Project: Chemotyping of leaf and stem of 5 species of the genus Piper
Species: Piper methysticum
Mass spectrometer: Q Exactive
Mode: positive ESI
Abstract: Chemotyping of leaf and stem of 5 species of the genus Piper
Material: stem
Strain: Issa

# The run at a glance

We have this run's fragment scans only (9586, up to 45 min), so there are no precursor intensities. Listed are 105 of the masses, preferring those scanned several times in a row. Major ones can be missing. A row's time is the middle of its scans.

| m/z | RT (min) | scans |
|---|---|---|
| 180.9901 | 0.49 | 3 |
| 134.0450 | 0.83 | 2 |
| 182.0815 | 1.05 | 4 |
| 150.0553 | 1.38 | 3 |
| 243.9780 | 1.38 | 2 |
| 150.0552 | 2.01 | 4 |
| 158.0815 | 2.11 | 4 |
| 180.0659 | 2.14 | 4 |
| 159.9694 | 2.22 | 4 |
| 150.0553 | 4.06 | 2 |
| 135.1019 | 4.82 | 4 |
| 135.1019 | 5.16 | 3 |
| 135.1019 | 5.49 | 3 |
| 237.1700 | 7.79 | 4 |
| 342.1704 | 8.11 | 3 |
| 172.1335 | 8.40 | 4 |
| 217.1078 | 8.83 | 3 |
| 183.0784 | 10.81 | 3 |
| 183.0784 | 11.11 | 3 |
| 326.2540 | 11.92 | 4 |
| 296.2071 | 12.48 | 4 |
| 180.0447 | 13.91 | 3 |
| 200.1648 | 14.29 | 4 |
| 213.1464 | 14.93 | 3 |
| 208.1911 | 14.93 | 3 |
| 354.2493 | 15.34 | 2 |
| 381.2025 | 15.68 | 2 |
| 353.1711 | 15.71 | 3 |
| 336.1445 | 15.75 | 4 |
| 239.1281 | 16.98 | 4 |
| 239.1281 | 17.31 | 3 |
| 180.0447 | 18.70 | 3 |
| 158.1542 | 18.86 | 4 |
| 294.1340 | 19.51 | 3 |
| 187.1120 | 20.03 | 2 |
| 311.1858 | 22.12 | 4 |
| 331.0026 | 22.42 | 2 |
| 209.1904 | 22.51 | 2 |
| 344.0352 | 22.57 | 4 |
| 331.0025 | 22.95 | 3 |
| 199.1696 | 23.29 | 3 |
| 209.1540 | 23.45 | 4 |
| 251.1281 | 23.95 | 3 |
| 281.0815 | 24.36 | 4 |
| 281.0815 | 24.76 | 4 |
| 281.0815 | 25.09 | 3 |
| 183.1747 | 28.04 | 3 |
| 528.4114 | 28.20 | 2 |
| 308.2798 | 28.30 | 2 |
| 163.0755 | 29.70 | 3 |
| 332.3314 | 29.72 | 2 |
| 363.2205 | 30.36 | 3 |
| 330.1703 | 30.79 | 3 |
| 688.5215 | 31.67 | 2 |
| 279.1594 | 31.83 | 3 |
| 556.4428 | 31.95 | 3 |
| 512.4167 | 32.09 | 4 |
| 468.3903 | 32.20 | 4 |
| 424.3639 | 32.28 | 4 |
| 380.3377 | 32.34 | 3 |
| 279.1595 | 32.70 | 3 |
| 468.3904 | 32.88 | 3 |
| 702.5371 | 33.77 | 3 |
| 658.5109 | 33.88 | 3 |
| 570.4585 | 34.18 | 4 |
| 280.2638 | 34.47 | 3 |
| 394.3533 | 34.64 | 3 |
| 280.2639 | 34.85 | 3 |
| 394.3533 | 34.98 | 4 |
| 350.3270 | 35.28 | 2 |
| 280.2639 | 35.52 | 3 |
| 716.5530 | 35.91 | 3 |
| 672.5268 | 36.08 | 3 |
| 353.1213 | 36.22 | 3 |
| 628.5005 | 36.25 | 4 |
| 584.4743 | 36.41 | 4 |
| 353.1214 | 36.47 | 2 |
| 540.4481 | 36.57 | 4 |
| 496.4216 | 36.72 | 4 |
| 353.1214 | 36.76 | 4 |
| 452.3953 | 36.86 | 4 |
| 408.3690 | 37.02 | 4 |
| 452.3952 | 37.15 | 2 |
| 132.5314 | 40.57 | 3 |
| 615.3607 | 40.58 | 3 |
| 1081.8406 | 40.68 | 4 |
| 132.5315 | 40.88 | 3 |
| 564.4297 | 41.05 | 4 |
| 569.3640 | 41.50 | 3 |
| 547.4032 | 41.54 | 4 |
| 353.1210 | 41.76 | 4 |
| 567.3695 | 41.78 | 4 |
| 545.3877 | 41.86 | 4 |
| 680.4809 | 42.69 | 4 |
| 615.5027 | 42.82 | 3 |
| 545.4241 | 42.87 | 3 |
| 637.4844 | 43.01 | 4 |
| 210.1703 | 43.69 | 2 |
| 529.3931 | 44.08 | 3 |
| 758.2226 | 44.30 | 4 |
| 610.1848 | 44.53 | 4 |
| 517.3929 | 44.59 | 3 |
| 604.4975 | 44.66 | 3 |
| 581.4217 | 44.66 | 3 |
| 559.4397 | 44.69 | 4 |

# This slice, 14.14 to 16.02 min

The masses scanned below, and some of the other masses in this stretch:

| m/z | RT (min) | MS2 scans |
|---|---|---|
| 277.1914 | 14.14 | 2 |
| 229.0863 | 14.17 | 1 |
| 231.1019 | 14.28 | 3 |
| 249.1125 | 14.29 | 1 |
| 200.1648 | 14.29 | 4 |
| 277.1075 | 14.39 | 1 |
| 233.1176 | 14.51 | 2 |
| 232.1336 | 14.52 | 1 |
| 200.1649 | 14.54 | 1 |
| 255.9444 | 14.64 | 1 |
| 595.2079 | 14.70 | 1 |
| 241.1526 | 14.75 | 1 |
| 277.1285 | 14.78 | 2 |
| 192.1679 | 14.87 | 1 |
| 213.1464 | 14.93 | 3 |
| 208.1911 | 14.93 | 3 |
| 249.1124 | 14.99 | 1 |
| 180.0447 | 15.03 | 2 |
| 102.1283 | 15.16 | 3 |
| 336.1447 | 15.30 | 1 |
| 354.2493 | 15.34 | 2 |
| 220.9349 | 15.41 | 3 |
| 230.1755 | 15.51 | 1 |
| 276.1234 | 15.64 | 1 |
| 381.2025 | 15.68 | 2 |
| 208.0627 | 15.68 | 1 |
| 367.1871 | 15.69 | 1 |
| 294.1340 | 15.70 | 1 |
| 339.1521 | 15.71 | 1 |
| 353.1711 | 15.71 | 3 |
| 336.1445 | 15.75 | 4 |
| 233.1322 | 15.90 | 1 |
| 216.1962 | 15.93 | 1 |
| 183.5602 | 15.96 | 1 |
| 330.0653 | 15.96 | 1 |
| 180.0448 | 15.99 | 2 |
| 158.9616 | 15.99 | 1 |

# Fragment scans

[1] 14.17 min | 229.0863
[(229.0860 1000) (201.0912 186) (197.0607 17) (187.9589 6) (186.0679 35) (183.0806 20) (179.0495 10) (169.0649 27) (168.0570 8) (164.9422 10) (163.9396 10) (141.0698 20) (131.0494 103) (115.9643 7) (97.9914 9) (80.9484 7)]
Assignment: Neutral formula C14H12O3 ([M+H]+); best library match Desmethoxyyangonin, SMILES COc1cc(C=Cc2ccccc2)oc(=O)c1. A positional isomer or stereoisomer could give the same spectrum. (Phenylpropanoids and polyketides > Kavalactones).
Assigned peaks: 131.0494 C9H7O+ loss of C5H6O2; 141.0698 C11H9+ loss of C3H4O3; 169.0649 C12H9O+ loss of C2H4O2; 179.0495 C13H7O+; 183.0806 C13H11O+ loss of CH2O2; 186.0679 C12H10O2+•; 197.0607 C13H9O2+ loss of CH4O; 201.0912 C13H13O2+ loss of CO; 229.0860 C14H13O3+ (precursor)

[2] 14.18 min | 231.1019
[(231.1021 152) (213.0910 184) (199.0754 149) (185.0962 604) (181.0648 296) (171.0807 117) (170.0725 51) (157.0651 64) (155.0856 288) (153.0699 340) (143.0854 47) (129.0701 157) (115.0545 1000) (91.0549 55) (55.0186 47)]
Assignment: Level 2: Kawain | C14H14O3 | [M+H]+ | COC1=CC(=O)OC(C=Cc2ccccc2)C1. (Phenylpropanoids and polyketides > Kavalactones).
Assigned peaks: 55.0186 C3H3O+ loss of C11H12O2; 91.0549 C7H7+ benzyl/tropylium; 115.0545 C9H7+ loss of C5H8O3; 129.0701 C10H9+ loss of C4H6O3; 143.0854 C11H11+ loss of C3H4O3; 153.0699 C12H9+ loss of C2H6O3; 155.0856 C12H11+ loss of C2H4O3; 157.0651 C11H9O+ loss of C3H6O2; 171.0807 C12H11O+ loss of C2H4O2; 181.0648 C13H9O+; 185.0962 C13H13O+ loss of CH2O2; 199.0754 C13H11O2+ loss of CH4O; 213.0910 C14H13O2+ loss of H2O; 231.1021 C14H15O3+ (precursor)

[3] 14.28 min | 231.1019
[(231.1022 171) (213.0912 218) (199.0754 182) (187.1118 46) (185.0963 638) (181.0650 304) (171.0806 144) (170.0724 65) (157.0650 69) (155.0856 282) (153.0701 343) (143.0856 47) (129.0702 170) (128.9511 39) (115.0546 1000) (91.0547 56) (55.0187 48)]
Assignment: C14H14O3, seen as [M+H]+. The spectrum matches Kawain, COC1=CC(=O)OC(C=Cc2ccccc2)C1 (MSI level 2). (Phenylpropanoids and polyketides > Kavalactones).
Assigned peaks: 55.0187 C3H3O+ loss of C11H12O2; 91.0547 C7H7+ benzyl/tropylium; 115.0546 C9H7+ loss of C5H8O3; 129.0702 C10H9+ loss of C4H6O3; 143.0856 C11H11+ loss of C3H4O3; 153.0701 C12H9+ loss of C2H6O3; 155.0856 C12H11+ loss of C2H4O3; 157.0650 C11H9O+ loss of C3H6O2; 171.0806 C12H11O+ loss of C2H4O2; 181.0650 C13H9O+; 185.0963 C13H13O+ loss of CH2O2; 187.1118 C13H15O+ loss of CO2; 199.0754 C13H11O2+ loss of CH4O; 213.0912 C14H13O2+ loss of H2O; 231.1022 C14H15O3+ (precursor)

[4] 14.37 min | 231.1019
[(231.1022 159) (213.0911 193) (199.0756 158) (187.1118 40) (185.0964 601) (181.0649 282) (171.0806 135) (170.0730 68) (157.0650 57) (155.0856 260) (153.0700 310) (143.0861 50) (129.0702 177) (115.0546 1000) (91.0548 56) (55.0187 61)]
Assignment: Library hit: Kawain; C14H14O3; [M+H]+; COC1=CC(=O)OC(C=Cc2ccccc2)C1. Regioisomers cannot be ruled out by MS2. Compound class: Phenylpropanoids and polyketides / Kavalactones.
Assigned peaks: 55.0187 C3H3O+ loss of C11H12O2; 91.0548 C7H7+ benzyl/tropylium; 115.0546 C9H7+ loss of C5H8O3; 129.0702 C10H9+ loss of C4H6O3; 143.0861 C11H11+ loss of C3H4O3; 153.0700 C12H9+ loss of C2H6O3; 155.0856 C12H11+ loss of C2H4O3; 157.0650 C11H9O+ loss of C3H6O2; 171.0806 C12H11O+ loss of C2H4O2; 181.0649 C13H9O+; 185.0964 C13H13O+ loss of CH2O2; 187.1118 C13H15O+ loss of CO2; 199.0756 C13H11O2+ loss of CH4O; 213.0911 C14H13O2+ loss of H2O; 231.1022 C14H15O3+ (precursor)

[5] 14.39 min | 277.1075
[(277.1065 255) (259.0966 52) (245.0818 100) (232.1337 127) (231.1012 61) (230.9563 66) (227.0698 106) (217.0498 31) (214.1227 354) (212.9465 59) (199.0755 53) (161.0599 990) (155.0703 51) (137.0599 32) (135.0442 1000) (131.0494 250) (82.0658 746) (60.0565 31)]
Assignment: 7,8-dihydromethysticin, COC1=CC(=O)OC(CCc2ccc3c(c2)OCO3)C1 or a close isomer (C15H16O5, [M+H]+). Class: Kavalactones.
Assigned peaks: 131.0494 C9H7O+ loss of C6H10O4; 135.0442 C8H7O2+ loss of C7H10O3; 155.0703 C8H11O3+ loss of C7H6O2; 161.0599 C10H9O2+ loss of C5H8O3; 199.0755 C13H11O2+ loss of C2H6O3; 227.0698 C14H11O3+; 231.1012 C14H15O3+ loss of CH2O2; 245.0818 C14H13O4+ loss of CH4O; 259.0966 C15H15O4+ loss of H2O; 277.1065 C15H17O5+ (precursor)
Candidates for C15H16O5 [M+H]+, with the chance of each: 7,8-dihydromethysticin, COC1=CC(=O)OC(CCc2ccc3c(c2)OCO3)C1 42%; not listed 58%

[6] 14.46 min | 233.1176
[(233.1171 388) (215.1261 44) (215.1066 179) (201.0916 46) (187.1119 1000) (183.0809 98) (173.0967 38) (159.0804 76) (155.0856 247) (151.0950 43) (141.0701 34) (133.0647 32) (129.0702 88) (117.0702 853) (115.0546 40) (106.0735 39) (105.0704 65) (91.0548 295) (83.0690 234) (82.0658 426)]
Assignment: Dihydrokavain, C14H16O3, [M+H]+, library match (level 2). SMILES c1cccc(CCC2CC(OC)=CC(=O)O2)c1. Compound class: Phenylpropanoids and polyketides / Kavalactones.
Assigned peaks: 91.0548 C7H7+ benzyl/tropylium; 105.0704 C8H9+ (piece *CCc1ccccc1); 115.0546 C9H7+ loss of C5H10O3; 117.0702 C9H9+ loss of C5H8O3; 129.0702 C10H9+ loss of C4H8O3; 133.0647 C9H9O+ loss of C5H8O2; 141.0701 C11H9+ loss of C3H8O3; 155.0856 C12H11+ loss of C2H6O3; 159.0804 C11H11O+ loss of C3H6O2; 173.0967 C12H13O+ loss of C2H4O2; 183.0809 C13H11O+; 187.1119 C13H15O+ loss of CH2O2; 201.0916 C13H13O2+ loss of CH4O; 215.1066 C14H15O2+ loss of H2O; 233.1171 C14H17O3+ (precursor)

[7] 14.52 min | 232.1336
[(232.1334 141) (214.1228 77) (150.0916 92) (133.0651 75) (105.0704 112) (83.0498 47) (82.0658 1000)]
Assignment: C14H18NO2+; most likely C14H17NO2 as [M+H]+. No structure assigned.
Assigned peaks: 82.0658 C5H8N+ loss of C9H10O2; 83.0498 C5H7O+ loss of C9H11NO; 105.0704 C8H9+ loss of C6H9NO2; 133.0651 C9H9O+ loss of C5H9NO; 150.0916 C9H12NO+ loss of C5H6O; 214.1228 C14H16NO+ loss of H2O; 232.1334 C14H18NO2+ (precursor)

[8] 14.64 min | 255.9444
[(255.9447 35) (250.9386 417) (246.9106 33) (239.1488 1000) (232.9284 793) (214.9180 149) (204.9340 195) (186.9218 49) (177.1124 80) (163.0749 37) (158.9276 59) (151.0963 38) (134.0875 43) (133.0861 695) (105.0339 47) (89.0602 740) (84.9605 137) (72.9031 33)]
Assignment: Reads as inorganic or metal-containing ion.

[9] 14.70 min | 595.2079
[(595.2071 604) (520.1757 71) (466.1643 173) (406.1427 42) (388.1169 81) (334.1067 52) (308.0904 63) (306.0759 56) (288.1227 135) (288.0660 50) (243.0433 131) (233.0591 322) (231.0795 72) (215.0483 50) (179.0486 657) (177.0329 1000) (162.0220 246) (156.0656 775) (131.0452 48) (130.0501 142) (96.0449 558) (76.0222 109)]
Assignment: C26H35N4O10S+; most likely C26H34N4O10S as [M+H]+. No structure assigned. Class: Carboxylic acids and derivatives.
Assigned peaks: 76.0222 C2H6NS+; 96.0449 C5H6NO+; 130.0501 C5H8NO3+; 131.0452 C4H7N2O3+; 156.0656 C7H10NO3+; 162.0220 C5H8NO3S+; 215.0483 C8H11N2O3S+; 231.0795 C9H15N2O3S+; 243.0433 C9H11N2O4S+; 334.1067 C12H20N3O6S+; 388.1169 C15H22N3O7S+; 406.1427 C19H24N3O5S+ loss of C7H11NO5; 466.1643 C21H28N3O7S+ loss of C5H7NO3; 520.1757 C24H30N3O8S+ loss of C2H5NO2; 595.2071 C26H35N4O10S+ (precursor)

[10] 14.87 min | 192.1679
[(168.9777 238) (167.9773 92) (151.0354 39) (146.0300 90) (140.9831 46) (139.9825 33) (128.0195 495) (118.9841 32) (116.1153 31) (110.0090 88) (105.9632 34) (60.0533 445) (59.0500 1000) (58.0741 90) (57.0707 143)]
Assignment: Composition C10H23O3+; not identified further. The selected precursor is its M+1 isotope peak.

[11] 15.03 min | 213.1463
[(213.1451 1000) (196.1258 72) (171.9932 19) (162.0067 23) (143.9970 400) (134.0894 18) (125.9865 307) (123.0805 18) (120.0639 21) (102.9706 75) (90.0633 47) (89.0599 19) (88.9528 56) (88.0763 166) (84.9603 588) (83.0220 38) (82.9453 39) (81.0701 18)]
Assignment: Tentative composition C10H22NaO3+. Another ion of the same compound would help confirm this. Some main peaks are unassigned, so the spectrum may be mixed.

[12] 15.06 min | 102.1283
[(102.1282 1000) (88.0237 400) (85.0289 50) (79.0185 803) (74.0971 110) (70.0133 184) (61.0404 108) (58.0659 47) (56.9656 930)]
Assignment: Mass differences fit C2H4 to 74.0971.

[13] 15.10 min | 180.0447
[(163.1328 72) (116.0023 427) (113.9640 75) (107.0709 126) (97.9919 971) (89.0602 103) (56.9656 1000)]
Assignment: Likely calcium adduct ion: CaC6H10N3O+.

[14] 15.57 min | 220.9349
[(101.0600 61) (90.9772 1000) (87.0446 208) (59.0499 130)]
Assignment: Unassigned.

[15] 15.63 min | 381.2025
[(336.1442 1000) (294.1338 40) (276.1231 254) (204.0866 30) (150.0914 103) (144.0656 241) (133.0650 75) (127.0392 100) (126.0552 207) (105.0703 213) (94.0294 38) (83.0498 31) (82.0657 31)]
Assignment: Tentative composition C19H29N2O6+.
Assigned peaks: 105.0703 C8H9+; 126.0552 C6H8NO2+; 127.0392 C6H7O3+; 133.0650 C9H9O+; 144.0656 C6H10NO3+; 150.0914 C9H12NO+; 276.1231 C15H18NO4+ loss of C4H11NO2; 336.1442 C17H22NO6+ loss of C2H7N

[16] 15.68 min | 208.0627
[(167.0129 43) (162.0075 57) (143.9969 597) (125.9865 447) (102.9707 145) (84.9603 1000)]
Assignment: Likely calcium adduct ion: CaC4H14N3O4+.

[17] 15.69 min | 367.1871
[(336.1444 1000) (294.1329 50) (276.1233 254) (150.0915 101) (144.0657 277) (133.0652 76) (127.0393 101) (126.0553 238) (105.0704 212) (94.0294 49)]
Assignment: Tentative formulas, best first: C18H27N2O6+ 0.80. Top candidate: [M+H]+ of C18H26N2O6. Under C18H27N2O6+: fragments: 336.1444 C17H22NO6+, 276.1233 C15H18NO4+, 150.0915 C9H12NO+, 144.0657 C6H10NO3+, 133.0652 C9H9O+, 127.0393 C6H7O3+, 126.0553 C6H8NO2+, 105.0704 C8H9+, 94.0294 C5H4NO+. Mass differences fit CH5N to 336.1444, C3H9NO2 to 276.1233.

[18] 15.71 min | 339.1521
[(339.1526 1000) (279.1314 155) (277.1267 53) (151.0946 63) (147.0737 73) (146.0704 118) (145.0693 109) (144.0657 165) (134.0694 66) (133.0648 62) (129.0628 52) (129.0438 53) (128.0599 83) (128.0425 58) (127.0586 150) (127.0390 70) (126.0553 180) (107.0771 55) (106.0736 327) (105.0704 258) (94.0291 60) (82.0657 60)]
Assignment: Mass differences fit C2H4O2 to 279.1314. Fragments with one fitting formula: 144.0657 C6H10NO3+, 127.0390 C6H7O3+, 126.0553 C6H8NO2+, 105.0704 C8H9+, 94.0291 C5H4NO+.

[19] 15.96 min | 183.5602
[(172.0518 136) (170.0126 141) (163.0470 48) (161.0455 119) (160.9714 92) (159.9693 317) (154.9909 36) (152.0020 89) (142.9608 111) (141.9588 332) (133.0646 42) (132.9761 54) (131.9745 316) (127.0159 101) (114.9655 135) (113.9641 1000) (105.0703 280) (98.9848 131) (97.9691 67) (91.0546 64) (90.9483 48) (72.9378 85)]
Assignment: Reads as inorganic or metal-containing ion.

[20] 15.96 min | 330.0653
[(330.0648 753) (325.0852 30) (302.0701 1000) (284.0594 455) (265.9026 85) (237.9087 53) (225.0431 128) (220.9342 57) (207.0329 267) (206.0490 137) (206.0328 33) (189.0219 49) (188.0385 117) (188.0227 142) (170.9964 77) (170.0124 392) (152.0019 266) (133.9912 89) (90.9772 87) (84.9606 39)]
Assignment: Tentative composition C16H13ClN3O3+.
Assigned peaks: 152.0019 C6H3ClN3+ loss of C10H10O3; 170.0124 C6H5ClN3O+ loss of C10H8O2; 170.9964 C6H4ClN2O2+ loss of C10H9NO; 188.0227 C6H7ClN3O2+ loss of C10H6O; 188.0385 C12H9Cl+•; 189.0219 C10H6ClN2+ loss of C6H7NO3; 206.0490 C10H9ClN3+ loss of C6H4O3; 207.0329 C10H8ClN2O+ loss of C6H5NO2; 225.0431 C10H10ClN2O2+ loss of C6H3NO; 284.0594 C15H11ClN3O+ loss of CH2O2; 302.0701 C15H13ClN3O2+ loss of CO; 330.0648 C16H13ClN3O3+ (precursor)

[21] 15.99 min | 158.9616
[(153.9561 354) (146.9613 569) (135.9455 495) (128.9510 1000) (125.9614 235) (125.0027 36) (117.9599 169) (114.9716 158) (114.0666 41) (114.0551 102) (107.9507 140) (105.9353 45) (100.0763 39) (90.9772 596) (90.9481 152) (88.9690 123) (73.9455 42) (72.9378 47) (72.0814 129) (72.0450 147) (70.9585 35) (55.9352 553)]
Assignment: Reads as salt cluster ion.

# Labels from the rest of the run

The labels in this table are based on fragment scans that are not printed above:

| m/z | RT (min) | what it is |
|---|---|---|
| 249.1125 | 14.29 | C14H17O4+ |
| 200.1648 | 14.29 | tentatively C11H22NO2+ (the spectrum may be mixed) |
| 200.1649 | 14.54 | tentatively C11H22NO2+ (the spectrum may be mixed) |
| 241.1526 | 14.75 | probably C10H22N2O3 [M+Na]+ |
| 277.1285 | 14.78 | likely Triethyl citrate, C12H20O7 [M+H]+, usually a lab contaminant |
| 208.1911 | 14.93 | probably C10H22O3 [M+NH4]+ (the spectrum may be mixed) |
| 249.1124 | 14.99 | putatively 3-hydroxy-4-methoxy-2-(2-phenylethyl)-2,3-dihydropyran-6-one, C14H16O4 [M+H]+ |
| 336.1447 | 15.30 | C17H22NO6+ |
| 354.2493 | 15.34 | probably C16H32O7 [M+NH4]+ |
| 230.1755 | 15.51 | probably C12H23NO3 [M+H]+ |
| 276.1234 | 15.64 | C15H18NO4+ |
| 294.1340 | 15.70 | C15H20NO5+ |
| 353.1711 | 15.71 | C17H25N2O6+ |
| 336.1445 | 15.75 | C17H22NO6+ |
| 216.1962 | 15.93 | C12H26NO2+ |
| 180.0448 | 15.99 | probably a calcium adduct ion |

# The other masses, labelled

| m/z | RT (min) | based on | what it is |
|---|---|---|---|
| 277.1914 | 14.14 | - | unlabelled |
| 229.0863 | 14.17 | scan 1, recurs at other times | putatively Desmethoxyyangonin, C14H12O3 [M+H]+ (perhaps background, or a peak's tail) |
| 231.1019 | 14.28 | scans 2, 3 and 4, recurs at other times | putatively Kawain, C14H14O3 [M+H]+ (perhaps background, or a peak's tail) |
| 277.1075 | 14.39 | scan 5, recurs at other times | 7,8-dihydromethysticin or an isomer, C15H16O5 [M+H]+ (perhaps background, or a peak's tail) |
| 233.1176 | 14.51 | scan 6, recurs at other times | putatively Dihydrokavain, C14H16O3 [M+H]+ (perhaps background, or a peak's tail) |
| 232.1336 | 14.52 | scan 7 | probably C14H17NO2 [M+H]+ |
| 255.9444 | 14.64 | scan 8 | probably an inorganic or metal-containing ion |
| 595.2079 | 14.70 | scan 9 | probably C26H34N4O10S [M+H]+ |
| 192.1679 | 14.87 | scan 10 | perhaps an isotope peak of C10H23O3+ |
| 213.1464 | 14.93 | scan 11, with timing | probably [M+Na]+ of the molecule that gives 208.1911 (C10H22O3) |
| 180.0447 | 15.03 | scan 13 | probably a calcium adduct ion |
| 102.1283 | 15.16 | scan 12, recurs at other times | unlabelled (perhaps background, or a peak's tail) |
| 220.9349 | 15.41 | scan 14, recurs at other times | unlabelled (perhaps background, or a peak's tail) |
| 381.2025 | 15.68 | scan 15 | tentatively C19H29N2O6+ |
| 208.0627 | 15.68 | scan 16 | probably a calcium adduct ion |
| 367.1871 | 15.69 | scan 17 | unlabelled |
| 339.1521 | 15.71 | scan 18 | unlabelled |
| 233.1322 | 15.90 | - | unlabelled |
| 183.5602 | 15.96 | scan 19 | probably an inorganic or metal-containing ion |
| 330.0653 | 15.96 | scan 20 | tentatively C16H13ClN3O3+ |
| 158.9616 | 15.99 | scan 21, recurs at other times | probably a salt cluster ion (perhaps background, or a peak's tail) |

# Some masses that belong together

- At 14.93 min, 2 masses probably come from one molecule, C10H22O3: 208.1911 [M+NH4]+ and 213.1464 [M+Na]+.